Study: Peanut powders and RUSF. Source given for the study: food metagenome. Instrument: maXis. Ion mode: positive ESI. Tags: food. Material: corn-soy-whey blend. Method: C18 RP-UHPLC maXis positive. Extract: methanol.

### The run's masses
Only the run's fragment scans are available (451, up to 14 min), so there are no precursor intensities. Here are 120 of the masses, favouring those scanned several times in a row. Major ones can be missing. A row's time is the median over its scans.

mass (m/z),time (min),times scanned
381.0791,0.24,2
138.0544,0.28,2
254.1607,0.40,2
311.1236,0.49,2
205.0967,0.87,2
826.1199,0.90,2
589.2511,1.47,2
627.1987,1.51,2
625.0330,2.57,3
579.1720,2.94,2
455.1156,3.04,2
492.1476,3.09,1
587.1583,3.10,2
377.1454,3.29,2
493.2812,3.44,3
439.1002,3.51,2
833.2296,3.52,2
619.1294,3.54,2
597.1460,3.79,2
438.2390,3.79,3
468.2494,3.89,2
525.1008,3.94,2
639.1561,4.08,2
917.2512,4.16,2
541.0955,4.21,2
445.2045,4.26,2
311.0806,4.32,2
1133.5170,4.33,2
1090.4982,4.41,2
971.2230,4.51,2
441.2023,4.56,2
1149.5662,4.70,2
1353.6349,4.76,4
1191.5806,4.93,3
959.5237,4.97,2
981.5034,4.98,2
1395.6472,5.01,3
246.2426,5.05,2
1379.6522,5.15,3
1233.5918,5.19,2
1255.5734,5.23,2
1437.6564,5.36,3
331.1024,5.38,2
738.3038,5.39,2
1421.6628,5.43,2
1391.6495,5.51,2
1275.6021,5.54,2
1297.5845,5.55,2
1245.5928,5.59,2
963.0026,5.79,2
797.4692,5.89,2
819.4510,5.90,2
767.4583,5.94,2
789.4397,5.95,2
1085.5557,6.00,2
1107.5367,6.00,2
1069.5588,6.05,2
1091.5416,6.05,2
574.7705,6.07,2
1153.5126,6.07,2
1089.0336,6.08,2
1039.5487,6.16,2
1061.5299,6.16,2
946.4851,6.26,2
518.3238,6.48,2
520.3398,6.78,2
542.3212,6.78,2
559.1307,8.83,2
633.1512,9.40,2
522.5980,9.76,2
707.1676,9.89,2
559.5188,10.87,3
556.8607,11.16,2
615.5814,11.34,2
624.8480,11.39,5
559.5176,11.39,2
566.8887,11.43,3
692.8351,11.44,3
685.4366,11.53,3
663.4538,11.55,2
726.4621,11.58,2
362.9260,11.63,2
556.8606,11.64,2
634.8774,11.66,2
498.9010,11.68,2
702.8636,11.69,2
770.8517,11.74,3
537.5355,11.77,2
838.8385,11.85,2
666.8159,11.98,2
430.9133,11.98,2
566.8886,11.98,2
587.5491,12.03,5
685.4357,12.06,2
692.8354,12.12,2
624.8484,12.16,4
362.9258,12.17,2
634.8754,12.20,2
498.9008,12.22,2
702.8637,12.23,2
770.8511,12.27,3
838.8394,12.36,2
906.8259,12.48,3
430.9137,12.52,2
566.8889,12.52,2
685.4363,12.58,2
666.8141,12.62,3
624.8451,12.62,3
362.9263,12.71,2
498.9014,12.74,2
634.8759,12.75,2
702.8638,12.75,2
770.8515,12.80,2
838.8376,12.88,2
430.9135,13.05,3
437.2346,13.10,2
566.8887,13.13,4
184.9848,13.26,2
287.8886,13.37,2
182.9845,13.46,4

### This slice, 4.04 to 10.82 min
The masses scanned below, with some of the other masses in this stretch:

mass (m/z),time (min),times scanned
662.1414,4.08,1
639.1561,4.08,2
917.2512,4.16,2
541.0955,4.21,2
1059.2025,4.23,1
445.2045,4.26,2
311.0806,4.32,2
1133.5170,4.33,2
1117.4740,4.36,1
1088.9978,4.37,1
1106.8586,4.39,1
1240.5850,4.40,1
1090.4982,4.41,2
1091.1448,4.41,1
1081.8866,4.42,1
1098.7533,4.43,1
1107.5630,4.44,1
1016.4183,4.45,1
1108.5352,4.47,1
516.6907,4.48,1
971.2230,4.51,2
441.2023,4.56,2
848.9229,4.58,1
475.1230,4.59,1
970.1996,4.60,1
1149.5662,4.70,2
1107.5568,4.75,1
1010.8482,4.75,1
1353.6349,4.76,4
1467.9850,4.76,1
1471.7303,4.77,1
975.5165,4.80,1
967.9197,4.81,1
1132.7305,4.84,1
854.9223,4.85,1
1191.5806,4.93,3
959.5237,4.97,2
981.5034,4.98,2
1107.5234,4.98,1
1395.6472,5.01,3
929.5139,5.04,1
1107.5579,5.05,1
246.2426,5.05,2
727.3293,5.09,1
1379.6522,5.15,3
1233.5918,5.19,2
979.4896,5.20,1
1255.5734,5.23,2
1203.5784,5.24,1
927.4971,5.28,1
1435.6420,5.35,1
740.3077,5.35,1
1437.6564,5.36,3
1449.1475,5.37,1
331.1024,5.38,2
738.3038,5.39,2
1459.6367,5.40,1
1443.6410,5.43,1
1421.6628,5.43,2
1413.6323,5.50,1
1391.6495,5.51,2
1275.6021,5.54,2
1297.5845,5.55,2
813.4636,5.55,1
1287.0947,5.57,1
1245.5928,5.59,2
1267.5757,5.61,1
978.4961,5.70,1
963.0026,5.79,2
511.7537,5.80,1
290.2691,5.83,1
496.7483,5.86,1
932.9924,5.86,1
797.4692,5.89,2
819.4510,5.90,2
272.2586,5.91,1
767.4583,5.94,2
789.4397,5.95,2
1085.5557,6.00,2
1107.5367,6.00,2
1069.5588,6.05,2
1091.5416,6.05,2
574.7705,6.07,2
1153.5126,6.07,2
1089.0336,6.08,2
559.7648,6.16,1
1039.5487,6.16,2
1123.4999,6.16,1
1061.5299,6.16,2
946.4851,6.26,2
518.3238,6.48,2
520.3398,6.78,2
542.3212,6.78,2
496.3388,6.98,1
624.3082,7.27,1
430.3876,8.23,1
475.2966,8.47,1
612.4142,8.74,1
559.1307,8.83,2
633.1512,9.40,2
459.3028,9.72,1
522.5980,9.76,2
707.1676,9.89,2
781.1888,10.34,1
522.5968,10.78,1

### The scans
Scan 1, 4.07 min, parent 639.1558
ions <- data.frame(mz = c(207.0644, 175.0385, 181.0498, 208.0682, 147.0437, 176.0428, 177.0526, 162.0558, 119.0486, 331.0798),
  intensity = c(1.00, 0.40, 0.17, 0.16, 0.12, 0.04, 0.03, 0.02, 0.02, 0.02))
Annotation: The ion is C28H31O17+. (p = 0.99).
Peak assignments:
147.0437 C9H7O2+
175.0385 C10H7O3+
181.0498 C9H9O4+
207.0644 C11H11O4+

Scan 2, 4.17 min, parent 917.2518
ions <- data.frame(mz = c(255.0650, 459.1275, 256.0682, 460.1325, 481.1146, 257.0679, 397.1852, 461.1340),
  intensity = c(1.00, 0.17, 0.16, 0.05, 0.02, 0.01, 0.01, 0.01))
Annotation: The ion is C46H45O20+. (p = 0.95).
Peak assignments:
255.0650 C15H11O4+
459.1275 C23H23O10+

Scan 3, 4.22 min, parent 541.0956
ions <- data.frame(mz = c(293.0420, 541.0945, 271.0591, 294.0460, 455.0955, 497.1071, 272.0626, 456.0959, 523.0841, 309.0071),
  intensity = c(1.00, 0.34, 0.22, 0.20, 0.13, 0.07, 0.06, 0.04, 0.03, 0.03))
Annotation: Likely Malonylgenistin, O=C(O)CC(=O)OCC1OC(Oc2cc(O)c3c(=O)c(-c4ccc(O)cc4)coc3c2)C(O)C(O)C1O or a close isomer (C24H22O13, [M+Na]+). (p = 0.75).
Peak assignments:
271.0591 C15H11O5+
293.0420 C15H10NaO5+
541.0945 C24H22NaO13+ precursor
Candidates for C24H22O13 [M+Na]+, with the chance of each:
0.23 Malonylgenistin, O=C(O)CC(=O)OCC1OC(Oc2cc(O)c3c(=O)c(-c4ccc(O)cc4)coc3c2)C(O)C(O)C1O
0.16 O=C(O)CC(=O)OCC1OC(Oc2cc(O)c3c(=O)cc(-c4ccc(O)cc4)oc3c2)C(O)C(O)C1O
0.61 not listed

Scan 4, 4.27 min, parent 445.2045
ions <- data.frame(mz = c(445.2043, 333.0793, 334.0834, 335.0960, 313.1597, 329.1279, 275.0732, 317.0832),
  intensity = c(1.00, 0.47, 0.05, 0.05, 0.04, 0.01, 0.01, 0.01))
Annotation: Tentatively 1-Octen-3-yl primeveroside, C=CC(CCCCC)OC1OC(COC2OCC(O)C(O)C2O)C(O)C(O)C1O or a related isomer (C19H34O10, [M+Na]+). (p = 0.63). Class: Fatty Acyls.
Peak assignments:
333.0793 C11H18NaO10+ (loss of C8H16)
445.2043 C19H34NaO10+ precursor
Candidates for C19H34O10 [M+Na]+, with the chance of each:
0.34 1-Octen-3-yl primeveroside, C=CC(CCCCC)OC1OC(COC2OCC(O)C(O)C2O)C(O)C(O)C1O
0.66 not listed

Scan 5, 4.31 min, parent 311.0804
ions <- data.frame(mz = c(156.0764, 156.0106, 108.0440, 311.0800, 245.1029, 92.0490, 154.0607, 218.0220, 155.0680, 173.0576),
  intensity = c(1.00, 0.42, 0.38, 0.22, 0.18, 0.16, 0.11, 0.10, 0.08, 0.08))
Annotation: Likely Sulfadimethoxine, COc1cc(NS(=O)(=O)c2ccc(N)cc2)nc(OC)n1 (C12H14N4O4S, [M+H]+). (p = 0.79).
Peak assignments:
92.0490 C6H6N+
108.0440 C6H6NO+
154.0607 C6H8N3O2+ (loss of C6H7NO2S)
156.0106 C6H6NO2S+ (loss of C6H9N3O2)
156.0764 C6H10N3O2+ (loss of C6H5NO2S)
218.0220 C6H8N3O4S+ (loss of C6H7N)
245.1029 C12H13N4O2+ (loss of H2O2S)
311.0800 C12H15N4O4S+ precursor
Candidates for C12H14N4O4S [M+H]+, with the chance of each:
0.79 Sulfadimethoxine, COc1cc(NS(=O)(=O)c2ccc(N)cc2)nc(OC)n1
0.09 sulphamoprine, COc1cc(OC)nc(NS(=O)(=O)c2ccc(N)cc2)n1
0.05 Sulfadoxine, COc1ncnc(NS(=O)(=O)c2ccc(N)cc2)c1OC
0.07 not listed

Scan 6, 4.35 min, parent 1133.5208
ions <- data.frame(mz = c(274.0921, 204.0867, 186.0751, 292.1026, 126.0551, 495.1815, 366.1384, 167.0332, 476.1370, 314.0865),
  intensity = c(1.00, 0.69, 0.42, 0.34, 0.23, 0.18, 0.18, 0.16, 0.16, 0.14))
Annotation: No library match. Formula: undetermined. Low-mass fragments fit 126.0551 C6H8NO2+.

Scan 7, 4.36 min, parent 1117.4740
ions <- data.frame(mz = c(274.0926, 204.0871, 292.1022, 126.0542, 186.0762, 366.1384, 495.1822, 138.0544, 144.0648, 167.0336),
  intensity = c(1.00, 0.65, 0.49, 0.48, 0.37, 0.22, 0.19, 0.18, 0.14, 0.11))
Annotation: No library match. Formula: undetermined. Low-mass fragments fit 144.0648 C6H10NO3+.

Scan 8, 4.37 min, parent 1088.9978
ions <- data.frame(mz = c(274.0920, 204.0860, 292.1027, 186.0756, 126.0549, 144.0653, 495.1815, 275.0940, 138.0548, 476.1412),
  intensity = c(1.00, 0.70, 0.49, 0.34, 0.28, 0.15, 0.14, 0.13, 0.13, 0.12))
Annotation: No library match. Formula: undetermined. Low-mass fragments fit 144.0653 C6H10NO3+, 138.0548 C7H8NO2+, 126.0549 C6H8NO2+.

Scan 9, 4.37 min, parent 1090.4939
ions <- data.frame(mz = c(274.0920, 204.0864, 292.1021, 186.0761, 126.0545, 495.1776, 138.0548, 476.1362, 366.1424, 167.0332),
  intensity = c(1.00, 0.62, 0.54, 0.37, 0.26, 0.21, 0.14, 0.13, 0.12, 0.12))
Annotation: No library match. Formula: undetermined. Low-mass fragments fit 138.0548 C7H8NO2+.

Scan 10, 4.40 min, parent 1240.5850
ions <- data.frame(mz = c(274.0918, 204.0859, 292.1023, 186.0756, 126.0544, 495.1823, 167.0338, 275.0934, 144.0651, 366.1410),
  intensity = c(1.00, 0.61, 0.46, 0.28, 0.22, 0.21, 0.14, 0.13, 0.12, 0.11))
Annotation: Ion formula probably C61H82N11O17+. (p = 0.52).
Peak assignments:
126.0544 C6H8NO2+
144.0651 C6H10NO3+
167.0338 C8H7O4+
186.0756 C8H12NO4+
204.0859 C8H14NO5+

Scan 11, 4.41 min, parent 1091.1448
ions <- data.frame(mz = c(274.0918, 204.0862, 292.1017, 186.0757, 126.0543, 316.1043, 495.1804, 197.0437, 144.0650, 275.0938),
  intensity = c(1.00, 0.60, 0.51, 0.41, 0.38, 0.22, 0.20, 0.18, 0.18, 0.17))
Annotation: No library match. Formula: undetermined. Low-mass fragments fit 144.0650 C6H10NO3+.

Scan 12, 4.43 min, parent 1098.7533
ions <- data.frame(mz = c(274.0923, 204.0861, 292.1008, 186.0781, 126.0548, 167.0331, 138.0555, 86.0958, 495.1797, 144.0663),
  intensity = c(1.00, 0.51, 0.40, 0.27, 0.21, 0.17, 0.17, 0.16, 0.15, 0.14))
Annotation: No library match. Formula: undetermined. Low-mass fragments fit 138.0555 C7H8NO2+, 126.0548 C6H8NO2+, 86.0958 C5H12N+.

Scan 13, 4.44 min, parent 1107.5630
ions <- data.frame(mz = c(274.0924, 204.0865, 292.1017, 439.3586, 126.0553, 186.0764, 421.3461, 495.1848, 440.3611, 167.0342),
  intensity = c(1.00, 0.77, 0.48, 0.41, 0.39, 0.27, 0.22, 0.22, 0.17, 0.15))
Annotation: The ion is C53H87O24+. This scan alone may not settle the call. Some main peaks are unassigned, so the spectrum may be mixed.

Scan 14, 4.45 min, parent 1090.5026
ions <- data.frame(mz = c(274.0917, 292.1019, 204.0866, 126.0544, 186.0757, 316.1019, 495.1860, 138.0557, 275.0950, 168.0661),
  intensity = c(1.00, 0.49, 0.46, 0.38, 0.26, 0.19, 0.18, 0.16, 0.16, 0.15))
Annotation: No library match. Formula: undetermined.

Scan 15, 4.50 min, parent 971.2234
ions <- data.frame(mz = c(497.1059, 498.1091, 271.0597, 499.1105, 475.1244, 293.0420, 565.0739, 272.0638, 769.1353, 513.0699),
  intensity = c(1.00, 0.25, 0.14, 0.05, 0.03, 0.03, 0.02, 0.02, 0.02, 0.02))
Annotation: The ion is C46H44NaO22+. (p = 0.98).
Peak assignments:
271.0597 C15H11O5+

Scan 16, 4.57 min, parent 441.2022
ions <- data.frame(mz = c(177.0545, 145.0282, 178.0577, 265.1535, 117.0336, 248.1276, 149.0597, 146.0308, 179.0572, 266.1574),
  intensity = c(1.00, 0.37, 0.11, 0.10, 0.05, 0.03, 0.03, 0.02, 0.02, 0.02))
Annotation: C24H28N2O6, [M+H]+: Diferuloyl putrescine or an isomer (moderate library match). COc1cc(C=CC(=O)NCCCCNC(=O)C=Cc2ccc(O)c(OC)c2)ccc1O.
Peak assignments:
117.0336 C8H5O+
145.0282 C9H5O2+
149.0597 C9H9O2+
177.0545 C10H9O3+
248.1276 C14H18NO3+ (loss of C10H11NO3)
265.1535 C14H21N2O3+ (loss of C10H8O3)

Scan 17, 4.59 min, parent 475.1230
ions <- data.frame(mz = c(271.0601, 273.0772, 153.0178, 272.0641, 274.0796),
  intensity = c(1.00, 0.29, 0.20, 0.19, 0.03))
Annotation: Likely Apigenin 7-O-(6''-O-acetylglucoside), CC(=O)OCC1OC(Oc2cc(O)c3c(=O)cc(-c4ccc(O)cc4)oc3c2)C(O)C(O)C1O or a close isomer (C23H22O11, [M+H]+). (p = 0.72).
Peak assignments:
153.0178 C7H5O4+
271.0601 C15H11O5+

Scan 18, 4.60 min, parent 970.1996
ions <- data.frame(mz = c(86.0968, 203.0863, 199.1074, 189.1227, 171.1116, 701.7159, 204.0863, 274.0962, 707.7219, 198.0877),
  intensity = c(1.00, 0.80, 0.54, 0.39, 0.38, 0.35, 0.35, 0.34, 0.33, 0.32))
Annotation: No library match. Formula: undetermined. Low-mass fragments fit 86.0968 C5H12N+.

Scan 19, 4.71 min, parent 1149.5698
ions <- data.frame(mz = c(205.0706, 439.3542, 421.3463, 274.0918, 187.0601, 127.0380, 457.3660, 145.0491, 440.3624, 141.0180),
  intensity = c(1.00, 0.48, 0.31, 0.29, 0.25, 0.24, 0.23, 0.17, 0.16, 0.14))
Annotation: Tentatively CC(=O)OC1C(OC2OC(C)C(O)C(O)C2O)C(C)(C)CC2C3=CCC4C5(C)CCC(OC6OC(C(=O)O)C(O)C(OC7OC(CO)C(O)C7O)C6OC6OC(CO)C(O)C(O)C6O)C(C)(C)C5CCC4(C)C3(C)CC(O)C21CO or a related isomer (C55H88O25, [M+H]+). (p = 0.50).
Peak assignments:
127.0380 C6H7O3+
141.0180 C6H5O4+
145.0491 C6H9O4+
187.0601 C8H11O5+
205.0706 C8H13O6+
421.3463 C30H45O+
439.3542 C30H47O2+
440.3624 C30H48O2+•
457.3660 C30H49O3+

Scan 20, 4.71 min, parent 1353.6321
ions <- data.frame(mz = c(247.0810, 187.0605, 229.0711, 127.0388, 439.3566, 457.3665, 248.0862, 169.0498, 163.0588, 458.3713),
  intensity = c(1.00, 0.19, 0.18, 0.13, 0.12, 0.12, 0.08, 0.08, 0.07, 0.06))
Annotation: The ion is C63H101O31+. (p = 0.90). Class: Organooxygen compounds.
Peak assignments:
127.0388 C6H7O3+
163.0588 C6H11O5+
169.0498 C8H9O4+
187.0605 C8H11O5+
229.0711 C10H13O6+
247.0810 C10H15O7+
439.3566 C30H47O2+
457.3665 C30H49O3+

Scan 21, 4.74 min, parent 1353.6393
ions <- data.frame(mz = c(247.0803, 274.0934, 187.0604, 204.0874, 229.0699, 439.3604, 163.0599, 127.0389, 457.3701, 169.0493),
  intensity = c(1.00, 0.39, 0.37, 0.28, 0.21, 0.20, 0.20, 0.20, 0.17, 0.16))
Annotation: Likely formula C63H100O31 ([M+H]+, ion C63H101O31+). (p = 0.84).
Peak assignments:
127.0389 C6H7O3+
163.0599 C6H11O5+
169.0493 C8H9O4+
187.0604 C8H11O5+
229.0699 C10H13O6+
247.0803 C10H15O7+
Candidates for C63H100O31 [M+H]+, with the chance of each:
0.10 CC(=O)OCC1OC(OC2C(O)COC(OC3C(O)C(C)(C)CC4C5=CCC6C7(C)CCC(OC8OC(C(=O)O)C(O)C(O)C8OC8OC(CO)C(O)C(O)C8OC8OC(CO)C(O)C(O)C8O)C(C)(CO)C7CCC6(C)C5(C)CCC43C)C2O)C(O)C(OC(C)=O)C1O (in silico)
0.06 CC(=O)OCC1OC(OC2C(O)COC(OC3C(O)C(C)(C)CC4C5=CCC6C7(C)CCC(OC8OC(C(=O)O)C(O)C(O)C8OC8OC(CO)C(O)C(O)C8OC8OC(CO)C(O)C(O)C8O)C(C)(CO)C7CCC6(C)C5(C)CCC43C)C2O)C(O)C(O)C1OC(C)=O (in silico)
0.84 not listed

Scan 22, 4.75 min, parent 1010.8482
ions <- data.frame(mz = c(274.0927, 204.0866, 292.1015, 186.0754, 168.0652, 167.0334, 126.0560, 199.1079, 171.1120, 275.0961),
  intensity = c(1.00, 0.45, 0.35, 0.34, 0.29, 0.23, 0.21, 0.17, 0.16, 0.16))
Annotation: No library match. Formula: undetermined. Low-mass fragments fit 168.0652 C8H10NO3+.

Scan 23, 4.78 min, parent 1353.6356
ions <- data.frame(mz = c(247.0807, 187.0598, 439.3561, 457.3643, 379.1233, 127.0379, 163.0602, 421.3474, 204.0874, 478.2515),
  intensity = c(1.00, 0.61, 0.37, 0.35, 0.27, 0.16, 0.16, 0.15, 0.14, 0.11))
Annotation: Likely formula C63H100O31 ([M+H]+, ion C63H101O31+). This scan alone may not settle the call. (p = 0.84).
Peak assignments:
127.0379 C6H7O3+
163.0602 C6H11O5+
187.0598 C8H11O5+
247.0807 C10H15O7+
379.1233 C15H23O11+
421.3474 C30H45O+
439.3561 C30H47O2+
478.2515 C33H34O3+•
Candidates for C63H100O31 [M+H]+, with the chance of each:
0.08 CC(=O)OCC1OC(OC2C(O)COC(OC3C(O)C(C)(C)CC4C5=CCC6C7(C)CCC(OC8OC(C(=O)O)C(O)C(O)C8OC8OC(CO)C(O)C(O)C8OC8OC(CO)C(O)C(O)C8O)C(C)(CO)C7CCC6(C)C5(C)CCC43C)C2O)C(O)C(OC(C)=O)C1O (in silico)
0.05 CC(=O)OCC1OC(OC2C(O)COC(OC3C(O)C(C)(C)CC4C5=CCC6C7(C)CCC(OC8OC(C(=O)O)C(O)C(O)C8OC8OC(CO)C(O)C(O)C8OC8OC(CO)C(O)C(O)C8O)C(C)(CO)C7CCC6(C)C5(C)CCC43C)C2O)C(O)C(O)C1OC(C)=O (in silico)
0.87 not listed

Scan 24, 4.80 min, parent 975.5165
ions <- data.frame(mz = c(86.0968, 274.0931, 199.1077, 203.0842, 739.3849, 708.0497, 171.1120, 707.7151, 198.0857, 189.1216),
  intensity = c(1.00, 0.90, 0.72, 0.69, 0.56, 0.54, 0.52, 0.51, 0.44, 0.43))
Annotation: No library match. Formula: undetermined. Low-mass fragments fit 86.0968 C5H12N+.

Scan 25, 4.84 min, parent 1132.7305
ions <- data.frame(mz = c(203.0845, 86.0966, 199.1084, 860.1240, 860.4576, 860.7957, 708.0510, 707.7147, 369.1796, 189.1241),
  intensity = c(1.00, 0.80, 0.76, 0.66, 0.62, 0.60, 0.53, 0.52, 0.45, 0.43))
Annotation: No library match. Formula: undetermined. Low-mass fragments fit 86.0966 C5H12N+.

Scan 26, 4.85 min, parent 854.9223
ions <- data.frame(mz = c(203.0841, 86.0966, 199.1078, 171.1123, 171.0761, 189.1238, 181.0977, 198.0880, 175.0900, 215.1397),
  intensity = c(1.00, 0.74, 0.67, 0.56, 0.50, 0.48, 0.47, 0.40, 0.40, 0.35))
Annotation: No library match. Formula: undetermined. Low-mass fragments fit 171.0761 C7H11N2O3+, 86.0966 C5H12N+.

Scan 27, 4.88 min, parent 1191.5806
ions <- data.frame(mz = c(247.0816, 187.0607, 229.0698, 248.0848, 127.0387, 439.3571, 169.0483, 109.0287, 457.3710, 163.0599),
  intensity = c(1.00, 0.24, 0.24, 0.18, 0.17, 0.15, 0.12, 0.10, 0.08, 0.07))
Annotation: The ion is C57H91O26+. (p = 0.97).
Peak assignments:
109.0287 C6H5O2+
127.0387 C6H7O3+
163.0599 C6H11O5+
169.0483 C8H9O4+
229.0698 C10H13O6+
247.0816 C10H15O7+
439.3571 C30H47O2+

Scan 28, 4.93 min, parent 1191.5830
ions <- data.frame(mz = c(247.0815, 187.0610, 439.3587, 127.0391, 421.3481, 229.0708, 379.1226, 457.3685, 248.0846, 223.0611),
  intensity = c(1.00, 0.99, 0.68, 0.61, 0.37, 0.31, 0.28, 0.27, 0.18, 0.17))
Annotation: Likely formula C57H90O26 ([M+H]+, ion C57H91O26+). (p = 0.91).
Peak assignments:
127.0391 C6H7O3+
229.0708 C10H13O6+
247.0815 C10H15O7+
379.1226 C15H23O11+
457.3685 C30H49O3+

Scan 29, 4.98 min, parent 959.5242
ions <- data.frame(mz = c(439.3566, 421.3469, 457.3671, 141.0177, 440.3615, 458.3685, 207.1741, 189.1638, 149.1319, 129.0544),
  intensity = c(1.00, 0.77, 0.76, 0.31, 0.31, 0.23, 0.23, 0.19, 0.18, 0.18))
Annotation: Tentatively CC1OC(OC2C(OC3C(OC4CCC5(C)C(CCC6(C)C5CC=C5C7CC(C)(CO)CC(O)C7(C)CCC56C)C4(C)CO)OC(C(=O)O)C(O)C3O)OC(CO)C(O)C2O)C(O)C(O)C1O or a related isomer (C48H78O19, [M+H]+). (p = 0.53).
Peak assignments:
129.0544 C6H9O3+
141.0177 C6H5O4+
149.1319 C11H17+
189.1638 C14H21+
207.1741 C14H23O+
421.3469 C30H45O+
439.3566 C30H47O2+
457.3671 C30H49O3+
Candidates for C48H78O19 [M+H]+, with the chance of each:
0.26 CC1OC(OC2C(OC3C(OC4CCC5(C)C(CCC6(C)C5CC=C5C7CC(C)(CO)CC(O)C7(C)CCC56C)C4(C)CO)OC(C(=O)O)C(O)C3O)OC(CO)C(O)C2O)C(O)C(O)C1O
0.11 soyasaponin A3, CC1OC(OC2C(OC3C(OC4CCC5(C)C(CCC6(C)C5CC=C5C7CC(C)(C)C(O)C(O)C7(C)CCC56C)C4(C)CO)OC(C(=O)O)C(O)C3O)OC(CO)C(O)C2O)C(O)C(O)C1O
0.05 CC1OC(OC2C(OC3C(OC4CCC5(C)C(CCC6(C)C5CC=C5C7CC(C)(CO)C(C)C(O)C7(C)CCC56C)C4CO)OC(C(=O)O)C(O)C3O)OC(CO)C(O)C2O)C(O)C(O)C1O
0.58 not listed

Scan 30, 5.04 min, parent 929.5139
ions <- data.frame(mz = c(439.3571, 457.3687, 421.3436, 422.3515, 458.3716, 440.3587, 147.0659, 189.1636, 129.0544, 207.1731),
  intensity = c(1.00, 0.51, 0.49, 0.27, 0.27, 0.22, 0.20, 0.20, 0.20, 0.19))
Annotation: Likely formula C47H76O18 ([M+H]+, ion C47H77O18+). (p = 0.96).
Peak assignments:
129.0544 C6H9O3+
189.1636 C14H21+
207.1731 C14H23O+
422.3515 C30H46O+•
439.3571 C30H47O2+
457.3687 C30H49O3+
Candidates for C47H76O18 [M+H]+, with the chance of each:
0.28 CC1OC(OC2C(OC3C(OC4CCC5(C)C(CCC6(C)C5CC=C5C7CC(C)(CO)CC(O)C7(C)CCC56C)C4(C)CO)OC(C(=O)O)C(O)C3O)OCC(O)C2O)C(O)C(O)C1O
0.03 CC1OC(OC2C(OC3C(OC4CCC5(C)C(CCC6(C)C5CC=C5C7CC(C)(C)C(O)C(O)C7(C)CCC56C)C4(C)CO)OC(C(=O)O)C(O)C3O)OCC(O)C2O)C(O)C(O)C1O
0.69 not listed

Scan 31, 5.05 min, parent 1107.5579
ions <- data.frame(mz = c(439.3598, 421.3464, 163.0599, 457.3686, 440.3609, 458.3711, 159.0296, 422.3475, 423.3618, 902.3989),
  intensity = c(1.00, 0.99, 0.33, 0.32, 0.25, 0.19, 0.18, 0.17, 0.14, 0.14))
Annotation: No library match. Formula: undetermined.

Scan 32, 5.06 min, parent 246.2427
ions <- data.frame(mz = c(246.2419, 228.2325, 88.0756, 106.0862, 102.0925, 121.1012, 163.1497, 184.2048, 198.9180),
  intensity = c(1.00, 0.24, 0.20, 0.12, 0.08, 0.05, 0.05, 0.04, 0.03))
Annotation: The ion is C14H32NO2+. (p = 1.00).
Peak assignments:
121.1012 C9H13+
184.2048 C12H26N+ (loss of C2H6O2)
228.2325 C14H30NO+ (loss of H2O)
246.2419 C14H32NO2+ precursor

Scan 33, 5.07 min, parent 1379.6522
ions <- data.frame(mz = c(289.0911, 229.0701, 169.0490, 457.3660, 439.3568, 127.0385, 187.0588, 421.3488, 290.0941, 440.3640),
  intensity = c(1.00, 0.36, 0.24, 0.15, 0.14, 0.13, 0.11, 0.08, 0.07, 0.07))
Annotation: Ion formula probably C65H103O31+. (p = 0.69).
Peak assignments:
127.0385 C6H7O3+
169.0490 C8H9O4+
187.0588 C8H11O5+
229.0701 C10H13O6+
289.0911 C12H17O8+
439.3568 C30H47O2+
457.3660 C30H49O3+

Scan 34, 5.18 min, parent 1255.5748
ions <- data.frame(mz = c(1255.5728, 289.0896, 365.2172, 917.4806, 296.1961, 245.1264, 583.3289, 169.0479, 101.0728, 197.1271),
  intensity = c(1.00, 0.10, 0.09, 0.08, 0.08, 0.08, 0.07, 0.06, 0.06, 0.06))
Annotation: The ion is C59H92NaO27+. This ion alone may not settle the call.

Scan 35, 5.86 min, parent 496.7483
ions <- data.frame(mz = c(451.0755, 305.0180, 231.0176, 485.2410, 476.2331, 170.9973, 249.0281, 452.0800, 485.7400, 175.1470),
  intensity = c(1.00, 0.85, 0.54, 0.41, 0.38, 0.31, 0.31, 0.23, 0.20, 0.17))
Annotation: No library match. Formula: undetermined.

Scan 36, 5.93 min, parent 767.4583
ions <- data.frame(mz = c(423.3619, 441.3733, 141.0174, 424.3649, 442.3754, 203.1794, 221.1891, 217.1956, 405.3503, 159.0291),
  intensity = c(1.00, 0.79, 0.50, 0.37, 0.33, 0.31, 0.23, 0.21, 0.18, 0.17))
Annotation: Likely Soyasaponin IV, CC1(C)CC(O)C2(C)CCC3(C)C(=CCC4C5(C)CCC(OC6OC(C(=O)O)C(O)C(O)C6OC6OCC(O)C(O)C6O)C(C)(CO)C5CCC43C)C2C1 or a close isomer (C41H66O13, [M+H]+). (p = 0.85).
Peak assignments:
141.0174 C6H5O4+
159.0291 C6H7O5+
203.1794 C15H23+
217.1956 C16H25+
221.1891 C15H25O+
405.3503 C30H45+
423.3619 C30H47O+
441.3733 C30H49O2+
Candidates for C41H66O13 [M+H]+, with the chance of each:
0.31 Soyasaponin IV, CC1(C)CC(O)C2(C)CCC3(C)C(=CCC4C5(C)CCC(OC6OC(C(=O)O)C(O)C(O)C6OC6OCC(O)C(O)C6O)C(C)(CO)C5CCC43C)C2C1
0.05 CC1(C)CC(O)C2(C)CCC3(C)C(=CCC4C5(C)CCC(OC6OC(C(=O)O)C(O)C(O)C6OC6OC(CO)C(O)C6O)C(C)(CO)C5CCC43C)C2C1
0.64 not listed

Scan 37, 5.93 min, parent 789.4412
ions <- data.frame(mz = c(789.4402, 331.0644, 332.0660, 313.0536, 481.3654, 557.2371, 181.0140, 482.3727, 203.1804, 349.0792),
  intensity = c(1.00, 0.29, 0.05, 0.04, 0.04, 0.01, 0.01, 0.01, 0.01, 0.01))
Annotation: Appears at about the same time as scan 36, and the two masses fit one molecule, C41H66O13, as [M+H]+ there and [M+Na]+ here. Likely Soyasaponin IV, CC1(C)CC(O)C2(C)CCC3(C)C(=CCC4C5(C)CCC(OC6OC(C(=O)O)C(O)C(O)C6OC6OCC(O)C(O)C6O)C(C)(CO)C5CCC43C)C2C1 or a close isomer (C41H66O13, [M+Na]+). (p = 0.79).
Peak assignments:
557.2371 C28H38NaO10+
789.4402 C41H66NaO13+ precursor
Candidates for C41H66O13 [M+Na]+, with the chance of each:
0.23 Soyasaponin IV, CC1(C)CC(O)C2(C)CCC3(C)C(=CCC4C5(C)CCC(OC6OC(C(=O)O)C(O)C(O)C6OC6OCC(O)C(O)C6O)C(C)(CO)C5CCC43C)C2C1
0.77 not listed

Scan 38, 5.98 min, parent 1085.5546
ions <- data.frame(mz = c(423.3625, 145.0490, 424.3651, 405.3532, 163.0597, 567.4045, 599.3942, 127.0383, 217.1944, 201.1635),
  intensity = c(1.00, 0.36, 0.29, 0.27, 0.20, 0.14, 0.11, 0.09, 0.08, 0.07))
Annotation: Likely CC1=C(O)C(=O)CC(OC2CC(C)(C)CC3C4=CCC5C6(C)CCC(OC7OC(C(=O)O)C(O)C(O)C7OC7OC(CO)C(O)C(O)C7OC7OC(CO)C(O)C(O)C7O)C(C)(CO)C6CCC5(C)C4(C)CCC23C)O1 or a close isomer (C54H84O22, [M+H]+). (p = 0.70). Class: Prenol lipids.
Peak assignments:
127.0383 C6H7O3+
145.0490 C6H9O4+
163.0597 C6H11O5+
201.1635 C15H21+
217.1944 C16H25+
423.3625 C30H47O+
599.3942 C36H55O7+

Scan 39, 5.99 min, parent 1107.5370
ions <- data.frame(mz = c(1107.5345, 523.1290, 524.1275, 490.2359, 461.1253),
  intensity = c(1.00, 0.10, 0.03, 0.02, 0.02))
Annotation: Appears at about the same time as scan 38, and together they fit one molecule, C54H84O22, as [M+H]+ there and [M+Na]+ here. That would make the ion C54H84NaO22+.

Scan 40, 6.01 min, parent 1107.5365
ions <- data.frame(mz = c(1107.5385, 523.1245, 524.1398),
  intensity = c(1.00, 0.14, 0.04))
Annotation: Elutes with scan 38, and together they fit one molecule, C54H84O22, as [M+H]+ there and [M+Na]+ here. The ion is then C54H84NaO22+.

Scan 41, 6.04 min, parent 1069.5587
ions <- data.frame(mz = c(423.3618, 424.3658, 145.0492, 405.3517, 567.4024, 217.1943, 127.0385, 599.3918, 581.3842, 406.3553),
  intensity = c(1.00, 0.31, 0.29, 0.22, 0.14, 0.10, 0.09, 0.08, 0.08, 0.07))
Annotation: Likely Soyasaponin bg, CC1=C(O)C(=O)CC(OC2CC(C)(C)CC3C4=CCC5C6(C)CCC(OC7OC(C(=O)O)C(O)C(O)C7OC7OC(CO)C(O)C(O)C7OC7OC(C)C(O)C(O)C7O)C(C)(CO)C6CCC5(C)C4(C)CCC23C)O1 or a close isomer (C54H84O21, [M+H]+). (p = 0.72).
Peak assignments:
127.0385 C6H7O3+
145.0492 C6H9O4+
217.1943 C16H25+
405.3517 C30H45+
423.3618 C30H47O+
599.3918 C36H55O7+

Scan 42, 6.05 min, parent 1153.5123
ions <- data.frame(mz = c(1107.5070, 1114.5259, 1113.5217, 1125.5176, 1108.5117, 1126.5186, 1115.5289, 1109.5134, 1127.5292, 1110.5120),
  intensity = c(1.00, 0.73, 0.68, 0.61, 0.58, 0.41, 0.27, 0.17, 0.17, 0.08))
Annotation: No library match. Formula: undetermined. Losses from the precursor: CO to 1125.5176, CH2O2 to 1107.5070.

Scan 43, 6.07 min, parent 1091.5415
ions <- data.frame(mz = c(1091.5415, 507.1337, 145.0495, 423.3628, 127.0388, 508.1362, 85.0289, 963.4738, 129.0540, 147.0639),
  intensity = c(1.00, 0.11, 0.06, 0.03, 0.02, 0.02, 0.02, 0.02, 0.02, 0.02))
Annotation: Comes out with scan 41, and together they fit one molecule, C54H84O21, as [M+H]+ there and [M+Na]+ here. Likely Soyasaponin bg, CC1=C(O)C(=O)CC(OC2CC(C)(C)CC3C4=CCC5C6(C)CCC(OC7OC(C(=O)O)C(O)C(O)C7OC7OC(CO)C(O)C(O)C7OC7OC(C)C(O)C(O)C7O)C(C)(CO)C6CCC5(C)C4(C)CCC23C)O1 or a close isomer (C54H84O21, [M+Na]+). (p = 0.79).
Peak assignments:
85.0289 C4H5O2+
127.0388 C6H7O3+
129.0540 C6H9O3+
145.0495 C6H9O4+
423.3628 C30H47O+
1091.5415 C54H84NaO21+ precursor

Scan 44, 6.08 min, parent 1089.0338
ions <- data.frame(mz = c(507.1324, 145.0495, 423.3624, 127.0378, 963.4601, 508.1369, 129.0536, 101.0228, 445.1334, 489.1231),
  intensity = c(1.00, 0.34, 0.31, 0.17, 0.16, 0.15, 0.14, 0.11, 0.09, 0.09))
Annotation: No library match. Formula: undetermined. Low-mass fragments fit 101.0228 C4H5O3+.

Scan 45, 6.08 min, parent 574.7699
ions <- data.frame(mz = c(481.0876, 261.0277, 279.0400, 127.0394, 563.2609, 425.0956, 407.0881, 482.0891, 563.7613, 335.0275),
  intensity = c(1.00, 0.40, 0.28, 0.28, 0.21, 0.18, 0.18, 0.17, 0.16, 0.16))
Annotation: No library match. Formula: undetermined. Low-mass fragments fit 127.0394 C6H7O3+.

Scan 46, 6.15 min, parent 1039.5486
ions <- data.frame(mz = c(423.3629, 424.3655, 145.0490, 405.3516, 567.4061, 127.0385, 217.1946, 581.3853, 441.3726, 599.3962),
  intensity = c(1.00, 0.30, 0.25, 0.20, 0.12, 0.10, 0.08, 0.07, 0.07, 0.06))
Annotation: Likely 3-Rha(1-2)Ara(1-2)GluA-22-DDMP Soyasaponenol B (NMR), CC1=C(O)C(=O)CC(OC2CC(C)(C)CC3C4=CCC5C6(C)CCC(OC7OC(C(=O)O)C(O)C(O)C7OC7OCC(O)C(O)C7OC7OC(C)C(O)C(O)C7O)C(C)(CO)C6CCC5(C)C4(C)CCC23C)O1 or a close isomer (C53H82O20, [M+H]+). (p = 0.80). Class: Organooxygen compounds.
Peak assignments:
127.0385 C6H7O3+
145.0490 C6H9O4+
217.1946 C16H25+
405.3516 C30H45+
423.3629 C30H47O+
441.3726 C30H49O2+
581.3853 C36H53O6+
599.3962 C29H59O12+

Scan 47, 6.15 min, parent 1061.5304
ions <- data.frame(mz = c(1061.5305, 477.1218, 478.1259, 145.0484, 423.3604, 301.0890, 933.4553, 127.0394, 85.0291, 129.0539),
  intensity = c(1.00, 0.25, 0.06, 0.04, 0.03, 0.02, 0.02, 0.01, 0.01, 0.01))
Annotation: Elutes with scan 46, and together they fit one molecule, C53H82O20, as [M+H]+ there and [M+Na]+ here. Tentatively 3-Rha(1-2)Ara(1-2)GluA-22-DDMP Soyasaponenol B (NMR), CC1=C(O)C(=O)CC(OC2CC(C)(C)CC3C4=CCC5C6(C)CCC(OC7OC(C(=O)O)C(O)C(O)C7OC7OCC(O)C(O)C7OC7OC(C)C(O)C(O)C7O)C(C)(CO)C6CCC5(C)C4(C)CCC23C)O1 or a related isomer (C53H82O20, [M+Na]+). (p = 0.58). Class: Organooxygen compounds.
Peak assignments:
85.0291 C4H5O2+
127.0394 C6H7O3+
129.0539 C6H9O3+
145.0484 C6H9O4+
301.0890 C11H18NaO8+
1061.5305 C53H82NaO20+ precursor
Candidates for C53H82O20 [M+Na]+, with the chance of each:
0.42 3-Rha(1-2)Ara(1-2)GluA-22-DDMP Soyasaponenol B (NMR), CC1=C(O)C(=O)CC(OC2CC(C)(C)CC3C4=CCC5C6(C)CCC(OC7OC(C(=O)O)C(O)C(O)C7OC7OCC(O)C(O)C7OC7OC(C)C(O)C(O)C7O)C(C)(CO)C6CCC5(C)C4(C)CCC23C)O1
0.58 not listed

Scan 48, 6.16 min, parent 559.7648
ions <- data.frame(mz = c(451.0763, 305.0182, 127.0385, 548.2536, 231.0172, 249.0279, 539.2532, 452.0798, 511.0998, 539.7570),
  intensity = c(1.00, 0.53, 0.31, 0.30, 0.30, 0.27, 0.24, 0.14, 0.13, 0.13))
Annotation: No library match. Formula: undetermined. Losses from the precursor: HF to 539.7570.

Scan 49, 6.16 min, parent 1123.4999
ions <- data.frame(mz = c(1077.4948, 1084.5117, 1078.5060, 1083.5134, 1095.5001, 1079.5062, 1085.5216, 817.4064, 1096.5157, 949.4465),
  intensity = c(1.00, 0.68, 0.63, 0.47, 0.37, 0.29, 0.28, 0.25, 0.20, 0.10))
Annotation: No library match. Formula: undetermined. Losses from the precursor: CO2 to 1079.5062, CH2O2 to 1077.4948.

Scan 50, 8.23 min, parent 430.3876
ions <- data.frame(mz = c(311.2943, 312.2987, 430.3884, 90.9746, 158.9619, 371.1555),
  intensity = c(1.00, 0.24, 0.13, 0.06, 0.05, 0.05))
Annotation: Tentatively bis(2-hydroxyethyl)-methyl-(2-octadecanoyloxyethyl)azanium, CCCCCCCCCCCCCCCCCC(=O)OCC[N+](C)(CCO)CCO or a related isomer (C25H52NO4, [M]+). (p = 0.62).
Peak assignments:
311.2943 C20H39O2+ (loss of C5H13NO2)
430.3884 C25H52NO4+ precursor

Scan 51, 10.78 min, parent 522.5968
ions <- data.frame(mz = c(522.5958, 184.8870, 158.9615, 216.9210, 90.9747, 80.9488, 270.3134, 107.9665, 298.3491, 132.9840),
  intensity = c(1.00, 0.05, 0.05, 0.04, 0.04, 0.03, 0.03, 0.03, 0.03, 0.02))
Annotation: Reads as inorganic or metal-containing ion. (p = 0.80)

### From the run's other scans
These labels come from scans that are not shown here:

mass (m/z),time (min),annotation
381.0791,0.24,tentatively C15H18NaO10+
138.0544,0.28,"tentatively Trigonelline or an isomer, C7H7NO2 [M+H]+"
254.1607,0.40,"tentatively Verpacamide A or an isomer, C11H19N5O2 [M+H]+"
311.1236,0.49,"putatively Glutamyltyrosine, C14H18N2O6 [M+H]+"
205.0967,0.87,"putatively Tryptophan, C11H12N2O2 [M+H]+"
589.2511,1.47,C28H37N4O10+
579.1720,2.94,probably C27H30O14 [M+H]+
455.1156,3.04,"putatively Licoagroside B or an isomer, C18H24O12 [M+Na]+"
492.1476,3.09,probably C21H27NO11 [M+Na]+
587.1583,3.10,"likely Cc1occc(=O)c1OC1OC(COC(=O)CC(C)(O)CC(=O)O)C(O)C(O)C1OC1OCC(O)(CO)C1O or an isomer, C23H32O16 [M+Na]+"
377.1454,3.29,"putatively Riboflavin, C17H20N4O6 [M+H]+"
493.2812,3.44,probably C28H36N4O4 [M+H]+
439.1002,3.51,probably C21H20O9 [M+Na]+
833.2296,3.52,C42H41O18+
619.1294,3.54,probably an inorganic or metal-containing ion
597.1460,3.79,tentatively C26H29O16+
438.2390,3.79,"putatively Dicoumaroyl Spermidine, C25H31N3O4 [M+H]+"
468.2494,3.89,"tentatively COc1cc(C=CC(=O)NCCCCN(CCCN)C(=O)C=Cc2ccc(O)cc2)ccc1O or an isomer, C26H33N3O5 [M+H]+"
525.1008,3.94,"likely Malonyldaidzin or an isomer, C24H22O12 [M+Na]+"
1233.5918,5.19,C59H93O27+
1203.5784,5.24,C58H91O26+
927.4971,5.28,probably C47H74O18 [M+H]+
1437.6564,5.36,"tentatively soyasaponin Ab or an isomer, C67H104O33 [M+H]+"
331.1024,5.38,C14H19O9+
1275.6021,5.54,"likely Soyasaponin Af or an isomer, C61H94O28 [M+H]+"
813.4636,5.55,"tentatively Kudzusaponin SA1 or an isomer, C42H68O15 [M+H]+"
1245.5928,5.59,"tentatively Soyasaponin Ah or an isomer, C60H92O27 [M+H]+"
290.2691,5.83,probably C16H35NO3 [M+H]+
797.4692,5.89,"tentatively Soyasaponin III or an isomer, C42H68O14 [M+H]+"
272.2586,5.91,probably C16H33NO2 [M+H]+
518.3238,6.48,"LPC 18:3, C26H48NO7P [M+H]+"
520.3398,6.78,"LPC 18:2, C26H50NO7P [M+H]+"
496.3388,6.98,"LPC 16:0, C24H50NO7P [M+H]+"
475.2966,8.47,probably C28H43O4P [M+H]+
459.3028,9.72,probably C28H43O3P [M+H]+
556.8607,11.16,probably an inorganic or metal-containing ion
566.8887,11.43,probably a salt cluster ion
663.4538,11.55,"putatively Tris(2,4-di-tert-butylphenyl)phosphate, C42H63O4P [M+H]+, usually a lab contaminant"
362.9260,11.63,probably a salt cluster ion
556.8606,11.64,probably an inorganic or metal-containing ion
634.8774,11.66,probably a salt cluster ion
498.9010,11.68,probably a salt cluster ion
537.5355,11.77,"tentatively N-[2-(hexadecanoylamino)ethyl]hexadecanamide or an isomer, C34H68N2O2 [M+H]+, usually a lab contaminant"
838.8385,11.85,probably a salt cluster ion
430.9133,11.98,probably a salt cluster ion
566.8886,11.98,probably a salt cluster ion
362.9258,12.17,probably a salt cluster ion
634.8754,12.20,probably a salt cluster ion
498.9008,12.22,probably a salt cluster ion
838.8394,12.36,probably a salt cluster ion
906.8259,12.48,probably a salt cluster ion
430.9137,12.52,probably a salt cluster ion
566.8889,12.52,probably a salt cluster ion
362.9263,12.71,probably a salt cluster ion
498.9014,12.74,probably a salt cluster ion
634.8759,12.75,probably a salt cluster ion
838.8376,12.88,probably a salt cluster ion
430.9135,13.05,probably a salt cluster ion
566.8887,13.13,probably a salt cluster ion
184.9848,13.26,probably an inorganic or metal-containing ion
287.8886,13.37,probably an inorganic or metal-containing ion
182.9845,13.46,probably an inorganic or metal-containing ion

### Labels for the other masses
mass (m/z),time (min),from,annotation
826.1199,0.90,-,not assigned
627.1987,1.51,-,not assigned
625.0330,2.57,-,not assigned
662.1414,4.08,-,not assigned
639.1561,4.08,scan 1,C28H31O17+
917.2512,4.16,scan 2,C46H45O20+
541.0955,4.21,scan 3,"likely Malonylgenistin or an isomer, C24H22O13 [M+Na]+"
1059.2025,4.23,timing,probably [2M+Na]+ of the molecule that gives 541.0955 (likely Malonylgenistin or an isomer)
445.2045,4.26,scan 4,"tentatively 1-Octen-3-yl primeveroside or an isomer, C19H34O10 [M+Na]+"
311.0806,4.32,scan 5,"likely Sulfadimethoxine, C12H14N4O4S [M+H]+, often an added standard"
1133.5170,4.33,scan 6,not assigned
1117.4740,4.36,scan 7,not assigned
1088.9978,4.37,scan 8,not assigned
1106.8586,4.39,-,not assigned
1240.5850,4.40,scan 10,tentatively C61H82N11O17+
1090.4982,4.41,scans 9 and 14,not assigned
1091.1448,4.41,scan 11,not assigned
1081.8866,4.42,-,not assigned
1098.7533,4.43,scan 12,not assigned
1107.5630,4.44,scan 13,probably C53H87O24+ (the spectrum may be mixed)
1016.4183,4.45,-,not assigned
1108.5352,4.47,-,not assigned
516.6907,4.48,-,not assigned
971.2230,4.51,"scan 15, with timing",probably [2M+Na]+ of the molecule that gives 475.1230 (likely Apigenin 7-O-(6''-O-acetylglucoside) or an isomer)
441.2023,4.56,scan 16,"tentatively Diferuloyl putrescine or an isomer, C24H28N2O6 [M+H]+"
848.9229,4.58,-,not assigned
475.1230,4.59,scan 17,"likely Apigenin 7-O-(6''-O-acetylglucoside) or an isomer, C23H22O11 [M+H]+"
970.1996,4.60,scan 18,not assigned
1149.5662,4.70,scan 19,"tentatively CC(=O)OC1C(OC2OC(C)C(O)C(O)C2O)C(C)(C)CC2C3=CCC4C5(C)CCC(OC6OC(C(=O)O)C(O)C(OC7OC(CO)C(O)C7O)C6OC6OC(CO)C(O)C(O)C6O)C(C)(C)C5CCC4(C)C3(C)CC(O)C21CO or an isomer, C55H88O25 [M+H]+"
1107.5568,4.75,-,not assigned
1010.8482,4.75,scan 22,not assigned
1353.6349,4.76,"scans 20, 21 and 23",probably C63H100O31 [M+H]+
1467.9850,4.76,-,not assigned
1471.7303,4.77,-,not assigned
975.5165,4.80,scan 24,not assigned
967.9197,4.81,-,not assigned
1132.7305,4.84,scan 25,not assigned
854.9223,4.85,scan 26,not assigned
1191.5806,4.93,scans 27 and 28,probably C57H90O26 [M+H]+
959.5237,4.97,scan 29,"tentatively CC1OC(OC2C(OC3C(OC4CCC5(C)C(CCC6(C)C5CC=C5C7CC(C)(CO)CC(O)C7(C)CCC56C)C4(C)CO)OC(C(=O)O)C(O)C3O)OC(CO)C(O)C2O)C(O)C(O)C1O or an isomer, C48H78O19 [M+H]+"
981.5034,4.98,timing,probably [M+Na]+ of the molecule that gives 959.5237 (C48H78O19)
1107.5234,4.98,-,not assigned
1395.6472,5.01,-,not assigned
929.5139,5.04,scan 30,probably C47H76O18 [M+H]+
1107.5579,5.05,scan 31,not assigned
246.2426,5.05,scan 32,C14H32NO2+
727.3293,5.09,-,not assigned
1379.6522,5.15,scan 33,tentatively C65H103O31+
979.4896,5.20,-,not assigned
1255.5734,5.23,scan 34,probably C59H92NaO27+
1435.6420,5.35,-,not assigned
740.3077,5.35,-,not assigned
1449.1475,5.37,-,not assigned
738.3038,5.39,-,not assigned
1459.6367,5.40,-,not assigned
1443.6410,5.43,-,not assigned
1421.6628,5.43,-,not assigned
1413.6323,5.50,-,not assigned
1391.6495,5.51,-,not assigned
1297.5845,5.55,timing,probably [M+Na]+ of the molecule that gives 1275.6021 (likely Soyasaponin Af or an isomer)
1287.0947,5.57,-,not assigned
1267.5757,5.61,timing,probably [M+Na]+ of the molecule that gives 1245.5928 (tentatively Soyasaponin Ah or an isomer)
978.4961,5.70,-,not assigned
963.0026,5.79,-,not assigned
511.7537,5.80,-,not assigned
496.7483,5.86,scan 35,not assigned
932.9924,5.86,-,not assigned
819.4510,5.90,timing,probably [M+Na]+ of the molecule that gives 797.4692 (tentatively Soyasaponin III or an isomer)
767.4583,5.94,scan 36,"likely Soyasaponin IV or an isomer, C41H66O13 [M+H]+"
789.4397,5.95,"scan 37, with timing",probably [M+Na]+ of the molecule that gives 767.4583 (likely Soyasaponin IV or an isomer)
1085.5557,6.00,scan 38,"likely CC1=C(O)C(=O)CC(OC2CC(C)(C)CC3C4=CCC5C6(C)CCC(OC7OC(C(=O)O)C(O)C(O)C7OC7OC(CO)C(O)C(O)C7OC7OC(CO)C(O)C(O)C7O)C(C)(CO)C6CCC5(C)C4(C)CCC23C)O1 or an isomer, C54H84O22 [M+H]+"
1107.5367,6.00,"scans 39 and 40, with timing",probably [M+Na]+ of the molecule that gives 1085.5557 (C54H84O22)
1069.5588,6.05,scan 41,"likely Soyasaponin bg or an isomer, C54H84O21 [M+H]+"
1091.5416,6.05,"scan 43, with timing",probably [M+Na]+ of the molecule that gives 1069.5588 (likely Soyasaponin bg or an isomer)
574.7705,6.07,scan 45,not assigned
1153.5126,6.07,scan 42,not assigned
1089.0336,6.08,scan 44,not assigned
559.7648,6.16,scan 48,not assigned
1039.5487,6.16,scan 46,"likely 3-Rha(1-2)Ara(1-2)GluA-22-DDMP Soyasaponenol B (NMR) or an isomer, C53H82O20 [M+H]+"
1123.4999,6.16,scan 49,not assigned
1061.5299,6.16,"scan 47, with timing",probably [M+Na]+ of the molecule that gives 1039.5487 (C53H82O20)
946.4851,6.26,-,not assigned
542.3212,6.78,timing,probably [M+Na]+ of the molecule that gives 520.3398 (LPC 18:2)
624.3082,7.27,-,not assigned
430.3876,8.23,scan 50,"tentatively bis(2-hydroxyethyl)-methyl-(2-octadecanoyloxyethyl)azanium or an isomer, C25H52NO4 [M]+, usually a lab contaminant"
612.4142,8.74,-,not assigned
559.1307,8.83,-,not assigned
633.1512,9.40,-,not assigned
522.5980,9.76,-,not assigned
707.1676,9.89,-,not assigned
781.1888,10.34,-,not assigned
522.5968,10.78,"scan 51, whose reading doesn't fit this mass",not assigned
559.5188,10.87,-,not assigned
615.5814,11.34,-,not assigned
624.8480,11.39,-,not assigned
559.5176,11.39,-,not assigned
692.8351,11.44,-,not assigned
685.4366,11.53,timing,"probably [M+Na]+ of the molecule that gives 663.4538 (putatively Tris(2,4-di-tert-butylphenyl)phosphate), usually a lab contaminant"
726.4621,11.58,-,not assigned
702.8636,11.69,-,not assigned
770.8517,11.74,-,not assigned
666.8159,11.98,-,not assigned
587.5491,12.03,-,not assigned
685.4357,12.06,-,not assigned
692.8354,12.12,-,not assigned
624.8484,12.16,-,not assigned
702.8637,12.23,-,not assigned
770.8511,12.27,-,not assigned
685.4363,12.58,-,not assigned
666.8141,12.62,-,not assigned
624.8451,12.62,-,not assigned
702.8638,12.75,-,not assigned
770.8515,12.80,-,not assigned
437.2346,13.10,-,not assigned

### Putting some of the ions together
- At 4.21 min, 2 masses probably come from one molecule, likely Malonylgenistin or an isomer (C24H22O13): 541.0955 [M+Na]+ and 1059.2025 [2M+Na]+.
- At 4.59 min, 2 masses probably come from one molecule, likely Apigenin 7-O-(6''-O-acetylglucoside) or an isomer (C23H22O11): 475.1230 [M+H]+ and 971.2230 [2M+Na]+.
- At 4.97 min, 2 masses probably come from one molecule, tentatively CC1OC(OC2C(OC3C(OC4CCC5(C)C(CCC6(C)C5CC=C5C7CC(C)(CO)CC(O)C7(C)CCC56C)C4(C)CO)OC(C(=O)O)C(O)C3O)OC(CO)C(O)C2O)C(O)C(O)C1O or an isomer (C48H78O19): 959.5237 [M+H]+ and 981.5034 [M+Na]+.
- At 5.54 min, 2 masses probably come from one molecule, likely Soyasaponin Af or an isomer (C61H94O28): 1275.6021 [M+H]+ and 1297.5845 [M+Na]+.
- At 5.59 min, 2 masses probably come from one molecule, tentatively Soyasaponin Ah or an isomer (C60H92O27): 1245.5928 [M+H]+ and 1267.5757 [M+Na]+.
- At 5.89 min, 2 masses probably come from one molecule, tentatively Soyasaponin III or an isomer (C42H68O14): 797.4692 [M+H]+ and 819.4510 [M+Na]+.
- At 5.94 min, 2 masses probably come from one molecule, likely Soyasaponin IV or an isomer (C41H66O13): 767.4583 [M+H]+ and 789.4397 [M+Na]+.
- At 6.00 min, 2 masses probably come from one molecule, likely CC1=C(O)C(=O)CC(OC2CC(C)(C)CC3C4=CCC5C6(C)CCC(OC7OC(C(=O)O)C(O)C(O)C7OC7OC(CO)C(O)C(O)C7OC7OC(CO)C(O)C(O)C7O)C(C)(CO)C6CCC5(C)C4(C)CCC23C)O1 or an isomer (C54H84O22): 1085.5557 [M+H]+ and 1107.5367 [M+Na]+.
- At 6.05 min, 2 masses probably come from one molecule, likely Soyasaponin bg or an isomer (C54H84O21): 1069.5588 [M+H]+ and 1091.5416 [M+Na]+.
- At 6.16 min, 2 masses probably come from one molecule, likely 3-Rha(1-2)Ara(1-2)GluA-22-DDMP Soyasaponenol B (NMR) or an isomer (C53H82O20): 1039.5487 [M+H]+ and 1061.5299 [M+Na]+.
- At 6.78 min, 2 masses probably come from one molecule, LPC 18:2 (C26H50NO7P): 520.3398 [M+H]+ and 542.3212 [M+Na]+.
- At 11.55 min, 2 masses probably come from one molecule, putatively Tris(2,4-di-tert-butylphenyl)phosphate (C42H63O4P), usually a lab contaminant: 663.4538 [M+H]+ and 685.4366 [M+Na]+.